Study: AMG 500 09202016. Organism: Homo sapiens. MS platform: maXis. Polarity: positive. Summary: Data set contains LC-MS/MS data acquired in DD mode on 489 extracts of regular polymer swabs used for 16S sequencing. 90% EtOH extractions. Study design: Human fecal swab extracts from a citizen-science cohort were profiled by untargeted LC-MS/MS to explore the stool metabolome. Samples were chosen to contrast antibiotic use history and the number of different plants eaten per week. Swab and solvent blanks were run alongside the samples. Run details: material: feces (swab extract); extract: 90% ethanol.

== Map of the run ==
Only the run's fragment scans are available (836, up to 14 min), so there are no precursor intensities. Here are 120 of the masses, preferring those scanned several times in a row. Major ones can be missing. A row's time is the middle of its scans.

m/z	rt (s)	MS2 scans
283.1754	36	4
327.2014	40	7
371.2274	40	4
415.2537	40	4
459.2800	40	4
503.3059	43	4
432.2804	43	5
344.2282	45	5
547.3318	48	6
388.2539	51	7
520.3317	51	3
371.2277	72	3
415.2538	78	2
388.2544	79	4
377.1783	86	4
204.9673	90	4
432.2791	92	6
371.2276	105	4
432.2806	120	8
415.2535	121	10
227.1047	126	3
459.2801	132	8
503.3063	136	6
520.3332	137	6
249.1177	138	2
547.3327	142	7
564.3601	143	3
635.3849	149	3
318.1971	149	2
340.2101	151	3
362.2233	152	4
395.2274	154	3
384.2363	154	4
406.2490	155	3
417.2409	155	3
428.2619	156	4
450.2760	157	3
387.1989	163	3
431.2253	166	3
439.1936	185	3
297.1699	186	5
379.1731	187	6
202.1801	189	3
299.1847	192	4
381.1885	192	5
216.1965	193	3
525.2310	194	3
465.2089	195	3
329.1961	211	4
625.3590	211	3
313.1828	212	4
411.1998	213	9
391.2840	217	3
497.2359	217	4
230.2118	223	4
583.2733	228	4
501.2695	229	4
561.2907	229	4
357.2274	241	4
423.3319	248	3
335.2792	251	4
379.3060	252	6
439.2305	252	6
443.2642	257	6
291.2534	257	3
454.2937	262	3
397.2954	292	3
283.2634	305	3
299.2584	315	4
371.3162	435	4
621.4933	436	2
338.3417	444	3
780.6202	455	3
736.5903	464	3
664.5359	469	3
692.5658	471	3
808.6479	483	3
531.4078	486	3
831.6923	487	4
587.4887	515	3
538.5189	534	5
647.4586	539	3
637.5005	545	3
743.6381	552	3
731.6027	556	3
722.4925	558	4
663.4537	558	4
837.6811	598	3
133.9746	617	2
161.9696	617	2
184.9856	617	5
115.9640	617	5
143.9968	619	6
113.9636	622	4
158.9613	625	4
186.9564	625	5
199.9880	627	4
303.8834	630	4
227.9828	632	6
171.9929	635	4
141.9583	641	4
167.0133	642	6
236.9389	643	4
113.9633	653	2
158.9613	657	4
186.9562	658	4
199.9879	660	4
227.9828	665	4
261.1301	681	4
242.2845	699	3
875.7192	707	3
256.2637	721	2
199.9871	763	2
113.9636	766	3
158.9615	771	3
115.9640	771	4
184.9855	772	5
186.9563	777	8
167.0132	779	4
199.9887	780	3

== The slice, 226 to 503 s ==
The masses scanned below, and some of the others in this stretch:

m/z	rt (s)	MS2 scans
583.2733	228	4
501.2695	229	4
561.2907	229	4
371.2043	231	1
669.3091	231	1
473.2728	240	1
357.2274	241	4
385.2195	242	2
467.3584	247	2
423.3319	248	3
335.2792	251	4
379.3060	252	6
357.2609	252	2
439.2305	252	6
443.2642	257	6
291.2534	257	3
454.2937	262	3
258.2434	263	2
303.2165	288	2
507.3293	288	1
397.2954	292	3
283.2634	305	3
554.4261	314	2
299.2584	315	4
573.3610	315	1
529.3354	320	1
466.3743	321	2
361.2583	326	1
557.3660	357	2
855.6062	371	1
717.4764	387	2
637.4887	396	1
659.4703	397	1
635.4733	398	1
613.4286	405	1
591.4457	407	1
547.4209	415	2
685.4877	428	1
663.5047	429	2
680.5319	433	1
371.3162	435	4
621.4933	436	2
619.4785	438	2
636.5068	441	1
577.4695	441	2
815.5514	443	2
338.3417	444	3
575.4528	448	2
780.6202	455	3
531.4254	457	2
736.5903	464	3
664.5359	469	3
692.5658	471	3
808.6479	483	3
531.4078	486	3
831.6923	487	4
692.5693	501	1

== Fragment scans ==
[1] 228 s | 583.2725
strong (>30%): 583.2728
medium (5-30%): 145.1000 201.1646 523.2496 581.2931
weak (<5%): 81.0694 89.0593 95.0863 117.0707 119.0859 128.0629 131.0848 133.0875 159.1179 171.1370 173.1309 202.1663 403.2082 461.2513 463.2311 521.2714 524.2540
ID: Ion formula probably C27H44NaO12+. A better scan would help confirm this.
Peak formulas, by exact mass:
81.0694: C6H9+
89.0593: C4H9O2+
95.0863: C7H11+
117.0707: C9H9+
119.0859: C9H11+
131.0848: C10H11+
145.1000: C11H13+
171.1370: C10H19O2+
201.1646: C15H21+
403.2082: C21H32NaO6+
521.2714: C26H42NaO9+ loss of CH2O3
523.2496: C25H40NaO10+ loss of C2H4O2
583.2728: C27H44NaO12+ (precursor)

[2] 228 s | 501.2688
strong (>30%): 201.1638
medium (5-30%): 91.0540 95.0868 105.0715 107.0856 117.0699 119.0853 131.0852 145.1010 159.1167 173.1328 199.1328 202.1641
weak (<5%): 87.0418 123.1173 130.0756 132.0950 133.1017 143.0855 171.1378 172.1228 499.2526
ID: C25H41O10+; most likely C25H40O10 as [M+H]+. No structure assigned.
Peak formulas, by exact mass:
91.0540: C7H7+
107.0856: C8H11+
117.0699: C9H9+
119.0853: C9H11+
123.1173: C9H15+
131.0852: C10H11+
145.1010: C11H13+
159.1167: C12H15+
173.1328: C13H17+
199.1328: C11H19O3+
201.1638: C15H21+

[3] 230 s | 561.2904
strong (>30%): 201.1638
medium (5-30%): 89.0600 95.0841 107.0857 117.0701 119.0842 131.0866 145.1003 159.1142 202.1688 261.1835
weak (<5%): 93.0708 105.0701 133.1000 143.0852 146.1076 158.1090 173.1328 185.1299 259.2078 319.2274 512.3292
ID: By mass alone: 145.1003 C11H13+, 117.0701 C9H9+, 107.0857 C8H11+, 89.0600 C4H9O2+.

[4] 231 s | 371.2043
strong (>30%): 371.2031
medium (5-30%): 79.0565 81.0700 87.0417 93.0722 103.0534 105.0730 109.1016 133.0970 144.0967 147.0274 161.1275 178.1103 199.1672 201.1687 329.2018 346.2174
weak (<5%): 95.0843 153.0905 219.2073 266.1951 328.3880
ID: By mass alone: 109.1016 C8H13+, 103.0534 C8H7+, 81.0700 C6H9+.

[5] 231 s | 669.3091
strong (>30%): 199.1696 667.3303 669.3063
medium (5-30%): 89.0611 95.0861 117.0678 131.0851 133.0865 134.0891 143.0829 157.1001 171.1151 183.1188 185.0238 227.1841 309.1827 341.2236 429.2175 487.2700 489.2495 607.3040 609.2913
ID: Ion formula probably C31H50NaO14+. A better scan would help confirm this.

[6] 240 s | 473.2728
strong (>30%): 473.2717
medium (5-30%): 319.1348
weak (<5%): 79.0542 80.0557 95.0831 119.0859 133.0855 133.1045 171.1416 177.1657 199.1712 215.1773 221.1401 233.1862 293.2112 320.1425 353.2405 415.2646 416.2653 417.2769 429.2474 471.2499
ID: Ion formula probably C22H42NaO9+. A better scan would help confirm this.
Chance of each structure for C22H42O9 [M+Na]+:
CCCCCCCCCC(=O)OCCOCCOCCOCCOCCOCC(=O)O, p=35%
not listed, p=65%
Peak formulas, by exact mass:
79.0542: C6H7+
119.0859: C9H11+
133.0855: C6H13O3+
233.1862: C14H26NaO+
319.1348: C12H24NaO8+
415.2646: C20H40NaO7+ loss of C2H2O2
473.2717: C22H42NaO9+ (precursor)

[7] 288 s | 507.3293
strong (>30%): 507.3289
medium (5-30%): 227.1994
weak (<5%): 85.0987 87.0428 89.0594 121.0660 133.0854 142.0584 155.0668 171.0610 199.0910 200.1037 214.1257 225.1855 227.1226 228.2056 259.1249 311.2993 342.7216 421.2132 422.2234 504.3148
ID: C27H48NaO7+; most likely C27H48O7 as [M+Na]+. No structure assigned. Class: Benzene and substituted derivatives. This ion alone may not settle the call.
Peak formulas, by exact mass:
155.0668: C6H12NaO3+
225.1855: C14H25O2+
227.1994: C14H27O2+
507.3289: C27H48NaO7+ (precursor)

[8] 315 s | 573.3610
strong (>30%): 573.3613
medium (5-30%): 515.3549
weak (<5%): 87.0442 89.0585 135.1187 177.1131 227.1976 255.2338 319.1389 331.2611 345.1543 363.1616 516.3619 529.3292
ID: C28H54NaO10+; most likely C28H54O10 as [M+Na]+. No structure assigned.
Chance of each structure for C28H54O10 [M+Na]+:
CCCCCCCCCCCCCC(=O)OCCOCCOCCOCCOCCOCCOCC(=O)O (in silico), p=22%
not listed, p=78%
Peak formulas, by exact mass:
87.0442: C4H7O2+
319.1389: C14H23O8+
331.2611: C20H36NaO2+
363.1616: C14H28NaO9+
573.3613: C28H54NaO10+ (precursor)

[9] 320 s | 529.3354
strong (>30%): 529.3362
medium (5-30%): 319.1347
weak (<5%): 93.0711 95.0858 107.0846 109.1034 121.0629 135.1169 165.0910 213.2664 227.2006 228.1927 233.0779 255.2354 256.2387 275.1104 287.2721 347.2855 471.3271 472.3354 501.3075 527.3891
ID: C26H50NaO9+; most likely C26H50O9 as [M+Na]+. No structure assigned. A better scan would help confirm this.
Chance of each structure for C26H50O9 [M+Na]+:
CCCCCCCCCCCCCC(=O)OCCOCCOCCOCCOCCOCC(=O)O (in silico), p=17%
not listed, p=83%
Peak formulas, by exact mass:
95.0858: C7H11+
107.0846: C8H11+
121.0629: C6H10NaO+
135.1169: C10H15+
165.0910: C10H13O2+
227.2006: C14H27O2+
319.1347: C12H24NaO8+
471.3271: C24H48NaO7+ loss of C2H2O2
529.3362: C26H50NaO9+ (precursor)

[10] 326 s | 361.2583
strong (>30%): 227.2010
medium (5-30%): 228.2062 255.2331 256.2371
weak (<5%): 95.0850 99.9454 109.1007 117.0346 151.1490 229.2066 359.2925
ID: C19H37O6+; most likely C19H36O6 as [M+H]+. No structure assigned.
Chance of each structure for C19H36O6 [M+H]+:
3-[2-(2-dodecanoyloxyethoxy)ethoxy]propanoic acid, CCCCCCCCCCCC(=O)OCCOCCOCCC(=O)O, p=39%
2-[2-(2-methoxy-2-oxoethoxy)ethoxy]ethyl dodecanoate, CCCCCCCCCCCC(=O)OCCOCCOCC(=O)OC, p=20%
not listed, p=41%
Peak formulas, by exact mass:
109.1007: C8H13+
227.2010: C14H27O2+
255.2331: C16H31O2+

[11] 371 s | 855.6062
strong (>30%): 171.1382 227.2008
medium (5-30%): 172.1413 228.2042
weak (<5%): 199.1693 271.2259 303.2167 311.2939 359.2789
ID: [M+H]+ of C44H86O15; probably CCCCCCCCCCCC(=O)OCCOCCOCCOCCOCCOCCOCCOCCOCCOCCOCCOCCOC(=O)CCCCCCC or a near isomer.
Peak formulas, by exact mass:
171.1382: C10H19O2+
199.1693: C12H23O2+
227.2008: C14H27O2+

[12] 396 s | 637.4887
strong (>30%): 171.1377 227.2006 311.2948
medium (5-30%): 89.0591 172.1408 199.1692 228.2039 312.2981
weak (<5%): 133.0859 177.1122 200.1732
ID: Tentatively CCCCCCCCCCCCCCCCCC(=O)OCCOCCOCCOCCOCCOCCOCCOCCO or a related isomer (C34H68O10, [M+H]+). Class: Fatty Acyls.
Chance of each structure for C34H68O10 [M+H]+:
CCCCCCCCCCCCCCCCCC(=O)OCCOCCOCCOCCOCCOCCOCCOCCO, p=40%
CCCCCCCCCCCC(=O)OCCOCCOCCOCCOCCOCCOCCOCCOCCCCCC, p=7%
CC(C)CCCCCCCCCCCCCCC(=O)OCCOCCOCCOCCOCCOCCOCCOCCO, p=3%
not listed, p=50%
Peak formulas, by exact mass:
171.1377: C10H19O2+
199.1692: C12H23O2+
227.2006: C14H27O2+
311.2948: C20H39O2+

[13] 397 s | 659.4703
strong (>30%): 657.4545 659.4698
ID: Elutes with scan 12, and the two masses fit one molecule, C34H68O10, as [M+H]+ there and [M+Na]+ here. The ion is then C34H68NaO10+.

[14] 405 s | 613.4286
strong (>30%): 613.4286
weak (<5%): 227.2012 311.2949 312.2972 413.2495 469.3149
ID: C32H62NaO9+; most likely C32H62O9 as [M+Na]+. No structure assigned.
Chance of each structure for C32H62O9 [M+Na]+:
CCCCCCCCCCCC(=O)OCCOCCOCCOCCOCCOCCOC(=O)CCCCCCC, p=45%
CCCCCCCCCCCC(=O)OCCOCCOCCOCCOCCOCCOC(=O)C(CC)CCCC, p=25%
not listed, p=30%
Peak formulas, by exact mass:
227.2012: C14H27O2+
311.2949: C20H39O2+
413.2495: C20H38NaO7+
469.3149: C24H46NaO7+
613.4286: C32H62NaO9+ (precursor)

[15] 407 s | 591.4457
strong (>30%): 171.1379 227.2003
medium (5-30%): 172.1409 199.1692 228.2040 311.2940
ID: Elutes with scan 14, and the two masses fit one molecule, C32H62O9, as [M+Na]+ there and [M+H]+ here. [M+H]+ of C32H62O9; probably CCCCCCCCCCCC(=O)OCCOCCOCCOCCOCCOCCOC(=O)CCCCCCC or a near isomer.
Peak formulas, by exact mass:
171.1379: C10H19O2+
199.1692: C12H23O2+
227.2003: C14H27O2+
311.2940: C20H39O2+

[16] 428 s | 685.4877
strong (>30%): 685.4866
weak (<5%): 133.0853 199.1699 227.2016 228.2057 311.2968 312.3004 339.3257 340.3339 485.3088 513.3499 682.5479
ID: C36H70NaO10+; most likely C36H70O10 as [M+Na]+. No structure assigned. Class: Fatty Acyls. This ion alone may not settle the call.
Peak formulas, by exact mass:
199.1699: C12H23O2+
227.2016: C14H27O2+
339.3257: C22H43O2+
485.3088: C24H46NaO8+
685.4866: C36H70NaO10+ (precursor)

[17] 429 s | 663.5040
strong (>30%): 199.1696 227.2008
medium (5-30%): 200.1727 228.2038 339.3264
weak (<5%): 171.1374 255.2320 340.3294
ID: Comes out with scan 16, and the two masses fit one molecule, C36H70O10, as [M+Na]+ there and [M+H]+ here. The ion is then C36H71O10+.
Peak formulas, by exact mass:
199.1696: C12H23O2+
227.2008: C14H27O2+
255.2320: C16H31O2+
339.3264: C22H43O2+

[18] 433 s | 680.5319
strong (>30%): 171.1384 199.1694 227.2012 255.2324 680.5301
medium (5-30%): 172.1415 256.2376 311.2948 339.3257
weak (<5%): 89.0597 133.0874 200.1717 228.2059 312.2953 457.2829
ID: C36H74NO10+; most likely C36H70O10 as [M+NH4]+. No structure assigned.
Chance of each structure for C36H70O10 [M+NH4]+:
CCCCCCCCCCCCCC(=O)OCCOCCOCCOCCOCCOCCOCCOC(=O)CCCCCCC (in silico), p=20%
not listed, p=80%
Peak formulas, by exact mass:
171.1384: C10H19O2+
199.1694: C12H23O2+
227.2012: C14H27O2+
255.2324: C16H31O2+
311.2948: C20H39O2+
339.3257: C22H43O2+
680.5301: C36H74NO10+ (precursor)

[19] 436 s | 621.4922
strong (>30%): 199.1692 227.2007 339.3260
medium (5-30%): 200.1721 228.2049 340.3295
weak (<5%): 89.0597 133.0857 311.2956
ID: C34H69O9+; most likely C34H68O9 as [M+H]+. No structure assigned. Class: Fatty Acyls.
Chance of each structure for C34H68O9 [M+H]+:
CCCCCCCCCCCCCCCCCCCC(=O)OCCOCCOCCOCCOCCOCCOCCO (in silico), p=19%
not listed, p=81%
Peak formulas, by exact mass:
199.1692: C12H23O2+
227.2007: C14H27O2+
339.3260: C22H43O2+

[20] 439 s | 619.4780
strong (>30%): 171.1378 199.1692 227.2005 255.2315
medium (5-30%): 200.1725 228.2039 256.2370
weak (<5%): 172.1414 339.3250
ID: Ion formula C34H67O9+; adduct and structure open. This ion alone may not settle the call.
Peak formulas, by exact mass:
171.1378: C10H19O2+
199.1692: C12H23O2+
227.2005: C14H27O2+
255.2315: C16H31O2+

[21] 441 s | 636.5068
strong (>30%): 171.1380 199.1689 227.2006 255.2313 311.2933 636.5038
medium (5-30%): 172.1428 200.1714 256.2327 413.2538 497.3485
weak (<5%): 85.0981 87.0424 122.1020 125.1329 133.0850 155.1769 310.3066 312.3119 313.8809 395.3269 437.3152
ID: C34H70NO9+; most likely C34H66O9 as [M+NH4]+. No structure assigned.
Chance of each structure for C34H66O9 [M+NH4]+:
CCCCCCCCCCCCCC(=O)OCCOCCOCCOCCOCCOCCOC(=O)CCCCCCC (in silico), p=20%
CCCCCCCCCCCC(=O)OCCOCCOCCOCCOCCOCCOC(=O)CCCCCCCCC, p=3%
not listed, p=77%
Peak formulas, by exact mass:
171.1380: C10H19O2+
199.1689: C12H23O2+
227.2006: C14H27O2+
255.2313: C16H31O2+
311.2933: C20H39O2+
636.5038: C34H70NO9+ (precursor)

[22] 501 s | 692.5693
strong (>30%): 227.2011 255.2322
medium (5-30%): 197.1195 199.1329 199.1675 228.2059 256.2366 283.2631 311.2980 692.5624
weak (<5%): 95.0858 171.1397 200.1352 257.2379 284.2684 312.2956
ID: C38H78NO9+; most likely C38H74O9 as [M+NH4]+. No structure assigned.
Chance of each structure for C38H74O9 [M+NH4]+:
CCCCCCCCCCCCCC(=O)OCCOCCOCCOCCOCCOCCOC(=O)CCCCCCCCCCC (in silico), p=22%
not listed, p=78%
Peak formulas, by exact mass:
199.1329: C11H19O3+
227.2011: C14H27O2+
255.2322: C16H31O2+
283.2631: C18H35O2+
692.5624: C38H78NO9+ (precursor)

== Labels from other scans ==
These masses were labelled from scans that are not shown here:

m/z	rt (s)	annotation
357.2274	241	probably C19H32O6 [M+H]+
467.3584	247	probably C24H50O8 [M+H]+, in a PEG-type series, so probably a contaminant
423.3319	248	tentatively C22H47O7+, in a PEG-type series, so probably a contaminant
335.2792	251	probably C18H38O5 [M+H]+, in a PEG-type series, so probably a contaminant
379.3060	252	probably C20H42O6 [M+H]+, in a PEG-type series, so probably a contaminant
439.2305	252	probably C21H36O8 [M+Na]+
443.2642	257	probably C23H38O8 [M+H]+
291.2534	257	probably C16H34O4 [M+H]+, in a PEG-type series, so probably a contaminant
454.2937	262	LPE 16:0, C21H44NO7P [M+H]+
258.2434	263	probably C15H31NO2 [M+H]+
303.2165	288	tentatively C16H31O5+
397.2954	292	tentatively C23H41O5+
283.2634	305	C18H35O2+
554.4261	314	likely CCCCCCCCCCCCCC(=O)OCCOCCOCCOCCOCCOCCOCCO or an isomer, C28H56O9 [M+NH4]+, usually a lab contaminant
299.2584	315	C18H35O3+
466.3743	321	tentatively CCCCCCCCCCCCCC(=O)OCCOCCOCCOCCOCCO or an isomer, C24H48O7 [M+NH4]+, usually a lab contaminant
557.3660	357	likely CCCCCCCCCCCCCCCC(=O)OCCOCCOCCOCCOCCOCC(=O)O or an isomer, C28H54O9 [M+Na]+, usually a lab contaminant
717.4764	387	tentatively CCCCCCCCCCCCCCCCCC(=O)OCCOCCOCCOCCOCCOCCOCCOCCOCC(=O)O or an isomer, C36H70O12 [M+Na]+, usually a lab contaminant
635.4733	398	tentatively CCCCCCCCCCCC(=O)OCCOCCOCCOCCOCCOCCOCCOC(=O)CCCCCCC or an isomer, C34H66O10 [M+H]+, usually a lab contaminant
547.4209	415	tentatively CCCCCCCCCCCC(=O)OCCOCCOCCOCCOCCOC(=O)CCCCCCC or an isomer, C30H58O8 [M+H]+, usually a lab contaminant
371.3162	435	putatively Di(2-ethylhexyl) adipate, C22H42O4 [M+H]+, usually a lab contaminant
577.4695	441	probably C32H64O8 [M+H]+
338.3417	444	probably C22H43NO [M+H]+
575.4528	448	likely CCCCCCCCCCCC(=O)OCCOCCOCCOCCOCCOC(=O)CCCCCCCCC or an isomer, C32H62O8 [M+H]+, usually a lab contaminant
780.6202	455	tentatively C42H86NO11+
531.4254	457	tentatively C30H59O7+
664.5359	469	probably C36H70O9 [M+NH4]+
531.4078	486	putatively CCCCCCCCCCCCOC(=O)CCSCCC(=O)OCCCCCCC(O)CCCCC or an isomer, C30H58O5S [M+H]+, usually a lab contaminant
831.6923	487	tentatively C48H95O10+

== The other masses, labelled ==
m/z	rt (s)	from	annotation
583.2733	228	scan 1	tentatively C27H44NaO12+
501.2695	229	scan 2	probably C25H40O10 [M+H]+
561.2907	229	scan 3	unknown
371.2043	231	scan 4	unknown
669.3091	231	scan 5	tentatively C31H50NaO14+
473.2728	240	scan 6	tentatively C22H42NaO9+
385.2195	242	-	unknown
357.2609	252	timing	probably [M+Na]+ of the molecule that gives 335.2792 (C18H38O5), in a PEG-type series, so probably a contaminant
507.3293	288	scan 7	probably C27H48O7 [M+Na]+
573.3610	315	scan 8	probably C28H54O10 [M+Na]+
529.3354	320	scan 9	probably C26H50O9 [M+Na]+
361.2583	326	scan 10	probably C19H36O6 [M+H]+
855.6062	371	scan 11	likely CCCCCCCCCCCC(=O)OCCOCCOCCOCCOCCOCCOCCOCCOCCOCCOCCOCCOC(=O)CCCCCCC or an isomer, C44H86O15 [M+H]+, usually a lab contaminant
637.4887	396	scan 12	tentatively CCCCCCCCCCCCCCCCCC(=O)OCCOCCOCCOCCOCCOCCOCCOCCO or an isomer, C34H68O10 [M+H]+, usually a lab contaminant
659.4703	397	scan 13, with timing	probably [M+Na]+ of the molecule that gives 637.4887 (C34H68O10), usually a lab contaminant
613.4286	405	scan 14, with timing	probably [M+Na]+ of the molecule that gives 591.4457 (C32H62O9), usually a lab contaminant
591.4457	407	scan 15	likely CCCCCCCCCCCC(=O)OCCOCCOCCOCCOCCOCCOC(=O)CCCCCCC or an isomer, C32H62O9 [M+H]+, usually a lab contaminant
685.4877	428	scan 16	probably C36H70O10 [M+Na]+
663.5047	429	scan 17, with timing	probably [M+H]+ of the molecule that gives 680.5319 (C36H70O10)
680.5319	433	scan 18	probably C36H70O10 [M+NH4]+
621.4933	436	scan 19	probably C34H68O9 [M+H]+
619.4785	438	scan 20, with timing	probably [M+H]+ of the molecule that gives 636.5068 (C34H66O9)
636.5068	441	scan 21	probably C34H66O9 [M+NH4]+
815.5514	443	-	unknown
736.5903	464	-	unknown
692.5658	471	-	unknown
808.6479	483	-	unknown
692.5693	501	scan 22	probably C38H74O9 [M+NH4]+

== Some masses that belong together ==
- At 251 s, 2 masses probably come from one molecule, C18H38O5, in a PEG-type series, so probably a contaminant: 335.2792 [M+H]+ and 357.2609 [M+Na]+.
- At 396 s, 2 masses probably come from one molecule, tentatively CCCCCCCCCCCCCCCCCC(=O)OCCOCCOCCOCCOCCOCCOCCOCCO or an isomer (C34H68O10), usually a lab contaminant: 637.4887 [M+H]+ and 659.4703 [M+Na]+.
- At 407 s, 2 masses probably come from one molecule, likely CCCCCCCCCCCC(=O)OCCOCCOCCOCCOCCOCCOC(=O)CCCCCCC or an isomer (C32H62O9), usually a lab contaminant: 591.4457 [M+H]+ and 613.4286 [M+Na]+.
- At 433 s, 2 masses probably come from one molecule, C36H70O10: 680.5319 [M+NH4]+ and 663.5047 [M+H]+.
- At 441 s, 2 masses probably come from one molecule, C34H66O9: 636.5068 [M+NH4]+ and 619.4785 [M+H]+.